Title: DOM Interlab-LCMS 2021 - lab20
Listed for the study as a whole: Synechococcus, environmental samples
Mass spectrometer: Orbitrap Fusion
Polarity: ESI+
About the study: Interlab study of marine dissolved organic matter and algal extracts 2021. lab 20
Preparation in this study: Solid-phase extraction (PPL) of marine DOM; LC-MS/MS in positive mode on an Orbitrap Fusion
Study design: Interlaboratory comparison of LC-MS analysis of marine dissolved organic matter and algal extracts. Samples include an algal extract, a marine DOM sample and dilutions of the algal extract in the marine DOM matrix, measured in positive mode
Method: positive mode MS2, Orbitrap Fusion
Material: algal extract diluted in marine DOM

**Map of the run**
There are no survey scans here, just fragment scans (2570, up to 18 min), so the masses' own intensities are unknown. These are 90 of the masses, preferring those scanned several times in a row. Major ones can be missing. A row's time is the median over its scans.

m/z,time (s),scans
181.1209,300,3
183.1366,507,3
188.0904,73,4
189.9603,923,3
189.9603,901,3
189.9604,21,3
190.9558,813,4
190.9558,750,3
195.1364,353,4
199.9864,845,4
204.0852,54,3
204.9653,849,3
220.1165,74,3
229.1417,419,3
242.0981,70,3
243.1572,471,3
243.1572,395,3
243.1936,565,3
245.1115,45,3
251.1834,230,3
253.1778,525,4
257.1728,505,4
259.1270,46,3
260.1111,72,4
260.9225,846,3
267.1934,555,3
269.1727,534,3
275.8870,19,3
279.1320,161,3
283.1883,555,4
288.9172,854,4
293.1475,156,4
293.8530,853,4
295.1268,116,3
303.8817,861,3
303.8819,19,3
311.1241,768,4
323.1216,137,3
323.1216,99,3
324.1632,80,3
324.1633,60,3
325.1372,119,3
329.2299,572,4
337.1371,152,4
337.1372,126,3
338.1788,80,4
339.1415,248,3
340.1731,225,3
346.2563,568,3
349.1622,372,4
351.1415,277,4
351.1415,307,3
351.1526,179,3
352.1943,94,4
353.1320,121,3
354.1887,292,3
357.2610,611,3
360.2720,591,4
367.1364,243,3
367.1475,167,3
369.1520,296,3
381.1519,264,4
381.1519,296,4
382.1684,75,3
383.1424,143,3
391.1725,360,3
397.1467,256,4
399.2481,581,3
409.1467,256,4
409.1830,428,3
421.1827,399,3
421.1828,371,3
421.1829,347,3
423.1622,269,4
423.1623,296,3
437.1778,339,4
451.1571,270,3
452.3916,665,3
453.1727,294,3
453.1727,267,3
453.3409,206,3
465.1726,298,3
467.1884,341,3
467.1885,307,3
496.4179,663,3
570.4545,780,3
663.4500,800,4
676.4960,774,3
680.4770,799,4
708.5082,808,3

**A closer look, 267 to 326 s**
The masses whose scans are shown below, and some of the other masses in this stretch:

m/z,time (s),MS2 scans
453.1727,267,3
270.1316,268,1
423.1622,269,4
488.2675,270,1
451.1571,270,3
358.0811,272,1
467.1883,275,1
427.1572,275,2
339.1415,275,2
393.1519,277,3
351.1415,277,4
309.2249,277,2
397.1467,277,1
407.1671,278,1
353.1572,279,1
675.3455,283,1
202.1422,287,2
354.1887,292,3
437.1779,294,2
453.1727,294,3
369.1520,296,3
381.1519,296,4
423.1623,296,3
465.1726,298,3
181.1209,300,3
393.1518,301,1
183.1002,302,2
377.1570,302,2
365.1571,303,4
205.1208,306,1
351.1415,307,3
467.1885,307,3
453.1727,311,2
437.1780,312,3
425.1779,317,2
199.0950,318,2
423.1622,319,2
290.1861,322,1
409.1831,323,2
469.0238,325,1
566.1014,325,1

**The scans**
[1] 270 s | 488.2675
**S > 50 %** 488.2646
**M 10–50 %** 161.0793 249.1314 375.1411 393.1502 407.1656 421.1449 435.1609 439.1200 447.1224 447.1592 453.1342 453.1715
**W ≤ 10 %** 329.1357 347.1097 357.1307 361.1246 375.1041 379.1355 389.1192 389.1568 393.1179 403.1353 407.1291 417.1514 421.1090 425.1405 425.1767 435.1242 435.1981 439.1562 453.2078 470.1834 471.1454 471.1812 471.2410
Neutral losses: NH3 to 471.2410. Fragments with one fitting formula: 161.0793 C7H13O4+. Formula: undetermined. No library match.

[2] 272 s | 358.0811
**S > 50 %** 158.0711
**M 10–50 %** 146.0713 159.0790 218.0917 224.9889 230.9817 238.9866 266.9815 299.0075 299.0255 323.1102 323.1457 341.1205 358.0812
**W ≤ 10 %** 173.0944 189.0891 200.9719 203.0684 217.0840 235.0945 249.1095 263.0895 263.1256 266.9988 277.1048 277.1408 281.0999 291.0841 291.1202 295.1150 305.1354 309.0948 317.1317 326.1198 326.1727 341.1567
Probably not a sample metabolite as such: calcium adduct ion, CaC10H24NO8S+.

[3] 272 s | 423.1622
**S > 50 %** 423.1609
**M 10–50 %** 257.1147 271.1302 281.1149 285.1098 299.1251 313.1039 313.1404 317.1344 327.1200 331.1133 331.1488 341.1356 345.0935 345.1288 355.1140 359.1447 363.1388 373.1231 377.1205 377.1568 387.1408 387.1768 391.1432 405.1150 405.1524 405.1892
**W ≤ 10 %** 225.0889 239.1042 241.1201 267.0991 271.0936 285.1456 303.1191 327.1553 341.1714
Neutral losses: 2 H2O to 387.1408, CH2O2 to 377.1568, C2H6O to 377.1205. Assigned ions: 387.1408 C21H23O7+, 359.1447 C20H23O6+, 327.1200 C19H19O5+, 299.1251 C18H19O4+. C21H27O9+; most likely C21H26O9 as [M+H]+. No structure assigned.

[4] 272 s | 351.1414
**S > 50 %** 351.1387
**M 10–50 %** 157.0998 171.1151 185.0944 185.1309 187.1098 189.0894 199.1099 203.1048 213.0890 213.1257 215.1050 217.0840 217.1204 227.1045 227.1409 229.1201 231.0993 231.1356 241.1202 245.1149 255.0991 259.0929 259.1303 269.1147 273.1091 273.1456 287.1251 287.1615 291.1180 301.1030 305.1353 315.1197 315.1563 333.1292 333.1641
Neutral losses: 2 H2O to 315.1197, CH2O2 to 305.1353, CH2O2 + H2O to 287.1251, C6H10O5 to 189.0894. Fragments: 287.1251 C17H19O4+, 273.1091 C16H17O4+. C18H23O7+; most likely C18H22O7 as [M+H]+. No structure assigned.

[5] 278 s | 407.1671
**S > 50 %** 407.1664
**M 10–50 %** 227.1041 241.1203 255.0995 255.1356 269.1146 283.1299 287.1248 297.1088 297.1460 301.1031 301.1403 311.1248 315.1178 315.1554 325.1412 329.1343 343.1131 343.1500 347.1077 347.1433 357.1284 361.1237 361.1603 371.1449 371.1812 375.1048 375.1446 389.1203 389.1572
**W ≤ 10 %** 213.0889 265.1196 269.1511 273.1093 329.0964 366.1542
Neutral losses: H2O to 389.1572, 2 H2O to 371.1449, CH2O2 to 361.1603, CH2O2 + H2O to 343.1500. Fragments: 371.1449 C21H23O6+, 361.1603 C20H25O6+, 343.1500 C20H23O5+, 311.1248 C19H19O4+. C21H27O8+; most likely C21H26O8 as [M+H]+. No structure assigned.

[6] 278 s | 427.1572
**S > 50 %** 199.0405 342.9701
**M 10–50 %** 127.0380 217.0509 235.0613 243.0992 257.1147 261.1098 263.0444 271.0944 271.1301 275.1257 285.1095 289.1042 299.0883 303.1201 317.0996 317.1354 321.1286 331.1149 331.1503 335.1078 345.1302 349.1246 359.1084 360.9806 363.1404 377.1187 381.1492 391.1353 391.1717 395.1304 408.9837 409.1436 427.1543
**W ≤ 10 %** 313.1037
Neutral losses: CH4O to 395.1304, 2 H2O to 391.1353, CH2O2 + H2O to 363.1404. Fragments: 377.1187 C19H21O8+, 363.1404 C19H23O7+, 349.1246 C18H21O7+, 331.1149 C18H19O6+. Best ion formula, uncertain: C20H27O10+.

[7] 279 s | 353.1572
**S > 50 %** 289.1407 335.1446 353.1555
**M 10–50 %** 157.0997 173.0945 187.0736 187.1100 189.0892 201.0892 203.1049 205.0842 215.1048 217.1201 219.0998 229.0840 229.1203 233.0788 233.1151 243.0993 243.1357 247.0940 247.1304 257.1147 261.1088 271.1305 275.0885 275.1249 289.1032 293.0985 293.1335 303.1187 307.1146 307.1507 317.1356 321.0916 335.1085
Neutral losses: 2 H2O to 317.1356, CH2O2 to 307.1507, CH2O2 + H2O to 289.1407, C6H12O6 to 173.0945. Fragment formulas: 317.1356 C18H21O5+, 289.1407 C17H21O4+, 275.1249 C16H19O4+. C18H25O7+; most likely C18H24O7 as [M+H]+. No structure assigned.

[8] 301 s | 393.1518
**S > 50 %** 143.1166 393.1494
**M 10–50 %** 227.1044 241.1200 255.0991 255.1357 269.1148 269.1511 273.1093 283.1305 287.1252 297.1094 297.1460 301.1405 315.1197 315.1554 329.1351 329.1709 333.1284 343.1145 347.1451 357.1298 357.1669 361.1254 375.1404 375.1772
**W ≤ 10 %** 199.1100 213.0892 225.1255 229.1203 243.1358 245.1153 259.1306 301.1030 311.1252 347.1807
Neutral losses: H2O to 375.1404, CH4O to 361.1254, CH2O2 to 347.1451, CH2O2 + H2O to 329.1351. Peaks explained: 375.1404 C20H23O7+, 347.1451 C19H23O6+, 329.1351 C19H21O5+, 315.1197 C18H19O5+, 301.1405 C18H21O4+, 287.1252 C17H19O4+. C20H25O8+; most likely C20H24O8 as [M+H]+. No structure assigned.

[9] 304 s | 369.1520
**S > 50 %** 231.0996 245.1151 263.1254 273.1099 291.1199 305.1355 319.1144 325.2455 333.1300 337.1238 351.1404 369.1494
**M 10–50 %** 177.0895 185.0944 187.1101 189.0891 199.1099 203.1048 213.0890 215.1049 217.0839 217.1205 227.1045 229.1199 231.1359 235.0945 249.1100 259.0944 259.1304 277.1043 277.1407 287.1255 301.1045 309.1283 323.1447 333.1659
Neutral losses: H2O to 351.1404, 2 H2O to 333.1300, CH2O2 + H2O to 305.1355, C6H12O6 to 189.0891. Fragment formulas: 351.1404 C18H23O7+, 291.1199 C16H19O5+, 273.1099 C16H17O4+, 245.1151 C15H17O3+. C18H25O8+; most likely C18H24O8 as [M+H]+. No structure assigned.

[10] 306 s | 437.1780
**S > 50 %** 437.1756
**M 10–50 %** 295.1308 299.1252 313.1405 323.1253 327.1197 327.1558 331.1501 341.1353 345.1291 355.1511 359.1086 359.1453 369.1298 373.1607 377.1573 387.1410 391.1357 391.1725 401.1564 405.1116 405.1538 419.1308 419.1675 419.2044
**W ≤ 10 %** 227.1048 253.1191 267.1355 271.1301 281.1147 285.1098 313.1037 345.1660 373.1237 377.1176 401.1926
Neutral losses: H2O to 419.1675, 2 H2O to 401.1564, CH2O2 to 391.1725, CH2O2 + H2O to 373.1607. Fragments: 401.1564 C22H25O7+, 391.1725 C21H27O7+, 387.1410 C21H23O7+, 373.1607 C21H25O6+, 359.1453 C20H23O6+, 341.1353 C20H21O5+. C22H29O9+; most likely C22H28O9 as [M+H]+. No structure assigned.

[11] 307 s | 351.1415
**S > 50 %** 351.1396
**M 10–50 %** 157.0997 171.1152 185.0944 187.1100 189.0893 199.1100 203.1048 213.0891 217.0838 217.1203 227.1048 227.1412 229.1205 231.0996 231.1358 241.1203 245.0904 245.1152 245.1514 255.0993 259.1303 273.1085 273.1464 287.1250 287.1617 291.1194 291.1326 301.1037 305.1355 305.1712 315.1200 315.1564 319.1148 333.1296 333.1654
Neutral losses: H2O to 333.1296, CH2O2 to 305.1355, C2H4O2 to 291.1194, CH2O2 + H2O to 287.1250. Assigned product ions: 333.1296 C18H21O6+, 305.1355 C17H21O5+, 259.1303 C16H19O3+, 245.1152 C15H17O3+, 231.0996 C14H15O3+, 227.1048 C15H15O2+. C18H23O7+; most likely C18H22O7 as [M+H]+. No structure assigned.

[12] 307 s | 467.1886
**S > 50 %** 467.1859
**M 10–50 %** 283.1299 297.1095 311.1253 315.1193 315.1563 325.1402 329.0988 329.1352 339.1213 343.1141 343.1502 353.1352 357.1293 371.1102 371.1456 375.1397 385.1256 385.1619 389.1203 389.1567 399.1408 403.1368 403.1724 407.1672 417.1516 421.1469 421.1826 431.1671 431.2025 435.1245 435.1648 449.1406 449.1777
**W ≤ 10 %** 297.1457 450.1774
Neutral losses: H2O to 449.1777, 2 H2O to 431.1671, C2H6O to 421.1469, CH2O2 + H2O to 403.1724. Assigned ions: 449.1777 C23H29O9+, 417.1516 C22H25O8+, 389.1567 C21H25O7+, 371.1456 C21H23O6+. C23H31O10+; most likely C23H30O10 as [M+H]+. No structure assigned.

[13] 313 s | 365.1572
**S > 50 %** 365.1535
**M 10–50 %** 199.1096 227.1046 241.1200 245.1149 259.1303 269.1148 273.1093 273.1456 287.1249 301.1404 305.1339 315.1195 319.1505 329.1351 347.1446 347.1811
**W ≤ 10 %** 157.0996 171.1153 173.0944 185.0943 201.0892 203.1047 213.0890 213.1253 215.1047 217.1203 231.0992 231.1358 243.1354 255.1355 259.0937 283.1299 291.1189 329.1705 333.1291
Neutral losses: 2 H2O to 329.1351, CH2O2 to 319.1505, CH2O2 + H2O to 301.1404, C6H12O6 to 185.0943. Fragments with one fitting formula: 171.1153 C13H15+, 157.0996 C12H13+. Formula: undetermined. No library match.

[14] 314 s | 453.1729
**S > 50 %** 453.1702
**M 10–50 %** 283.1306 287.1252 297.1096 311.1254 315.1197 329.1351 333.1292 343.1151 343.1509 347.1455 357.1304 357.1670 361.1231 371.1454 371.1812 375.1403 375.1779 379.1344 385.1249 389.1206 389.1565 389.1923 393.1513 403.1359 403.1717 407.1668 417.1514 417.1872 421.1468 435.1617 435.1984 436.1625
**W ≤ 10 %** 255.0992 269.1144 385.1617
Neutral losses: H2O to 435.1617, CH4O to 421.1468, 2 H2O to 417.1514, CH2O2 + H2O to 389.1565. C22H29O10+; most likely C22H28O10 as [M+H]+. No structure assigned.

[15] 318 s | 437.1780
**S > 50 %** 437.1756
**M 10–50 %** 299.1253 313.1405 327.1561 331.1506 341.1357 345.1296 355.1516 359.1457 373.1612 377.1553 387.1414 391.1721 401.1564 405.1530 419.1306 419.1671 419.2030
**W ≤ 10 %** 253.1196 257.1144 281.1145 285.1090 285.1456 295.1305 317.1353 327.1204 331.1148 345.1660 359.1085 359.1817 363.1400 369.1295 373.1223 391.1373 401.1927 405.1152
Neutral losses: H2O to 419.1671, 2 H2O to 401.1564, CH2O2 to 391.1721, CH2O2 + H2O to 373.1612. Fragment formulas: 419.1671 C22H27O8+, 373.1612 C21H25O6+, 359.1457 C20H23O6+. C22H29O9+; most likely C22H28O9 as [M+H]+. No structure assigned.

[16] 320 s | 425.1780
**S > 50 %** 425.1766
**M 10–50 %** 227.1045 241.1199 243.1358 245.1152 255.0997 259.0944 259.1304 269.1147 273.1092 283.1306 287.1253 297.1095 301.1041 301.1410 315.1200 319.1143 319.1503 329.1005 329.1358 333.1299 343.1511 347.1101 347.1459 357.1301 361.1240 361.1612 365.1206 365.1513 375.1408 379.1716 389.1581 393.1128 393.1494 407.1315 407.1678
Neutral losses: H2O to 407.1678, CH2O2 to 379.1716, CH2O2 + H2O to 361.1612, C6H12O6 to 245.1152. Fragment formulas: 375.1408 C20H23O7+, 347.1459 C19H23O6+, 329.1358 C19H21O5+. C21H29O9+; most likely C21H28O9 as [M+H]+. No structure assigned.

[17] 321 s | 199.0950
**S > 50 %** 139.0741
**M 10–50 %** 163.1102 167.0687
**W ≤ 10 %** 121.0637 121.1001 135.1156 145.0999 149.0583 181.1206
Neutral losses: CH4O to 167.0687, C2H4O2 to 139.0741. Assigned ions: 167.0687 C9H11O3+, 139.0741 C8H11O2+. C10H15O4+; most likely C10H14O4 as [M+H]+. No structure assigned.

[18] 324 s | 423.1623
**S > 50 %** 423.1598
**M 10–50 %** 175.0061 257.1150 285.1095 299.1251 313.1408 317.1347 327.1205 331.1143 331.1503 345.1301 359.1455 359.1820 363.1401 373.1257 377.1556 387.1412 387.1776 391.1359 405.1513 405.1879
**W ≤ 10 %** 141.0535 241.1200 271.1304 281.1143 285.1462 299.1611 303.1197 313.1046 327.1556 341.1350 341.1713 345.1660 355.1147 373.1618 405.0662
Neutral losses: H2O to 405.1513, CH4O to 391.1359, CH2O2 to 377.1556, C2H4O2 to 363.1401. C21H27O9+; most likely C21H26O9 as [M+H]+. No structure assigned.

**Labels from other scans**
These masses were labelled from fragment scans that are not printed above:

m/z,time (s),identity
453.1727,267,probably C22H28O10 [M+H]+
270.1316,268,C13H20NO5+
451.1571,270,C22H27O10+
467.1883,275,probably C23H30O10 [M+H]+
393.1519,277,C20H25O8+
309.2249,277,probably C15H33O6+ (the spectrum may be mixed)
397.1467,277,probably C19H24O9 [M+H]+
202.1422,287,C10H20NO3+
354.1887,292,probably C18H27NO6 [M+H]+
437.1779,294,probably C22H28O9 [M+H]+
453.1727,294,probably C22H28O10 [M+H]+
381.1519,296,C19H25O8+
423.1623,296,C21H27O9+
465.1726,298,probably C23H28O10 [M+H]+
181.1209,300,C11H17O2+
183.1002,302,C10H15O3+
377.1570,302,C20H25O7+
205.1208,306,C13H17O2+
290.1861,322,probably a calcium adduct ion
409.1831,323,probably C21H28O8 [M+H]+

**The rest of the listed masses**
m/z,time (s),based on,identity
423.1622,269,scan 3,probably C21H26O9 [M+H]+
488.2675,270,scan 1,unlabelled
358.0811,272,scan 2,probably a calcium adduct ion
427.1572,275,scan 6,tentatively C20H27O10+
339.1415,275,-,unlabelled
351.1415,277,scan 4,probably C18H22O7 [M+H]+
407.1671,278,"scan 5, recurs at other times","probably C21H26O8 [M+H]+ (perhaps background, or a peak's tail)"
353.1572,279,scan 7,probably C18H24O7 [M+H]+
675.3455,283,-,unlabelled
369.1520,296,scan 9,probably C18H24O8 [M+H]+
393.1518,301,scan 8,probably C20H24O8 [M+H]+
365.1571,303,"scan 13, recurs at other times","unlabelled (perhaps background, or a peak's tail)"
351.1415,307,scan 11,probably C18H22O7 [M+H]+
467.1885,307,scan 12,probably C23H30O10 [M+H]+
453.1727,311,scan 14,probably C22H28O10 [M+H]+
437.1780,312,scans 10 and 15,probably C22H28O9 [M+H]+
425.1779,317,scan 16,probably C21H28O9 [M+H]+
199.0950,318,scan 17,probably C10H14O4 [M+H]+
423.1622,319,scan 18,probably C21H26O9 [M+H]+
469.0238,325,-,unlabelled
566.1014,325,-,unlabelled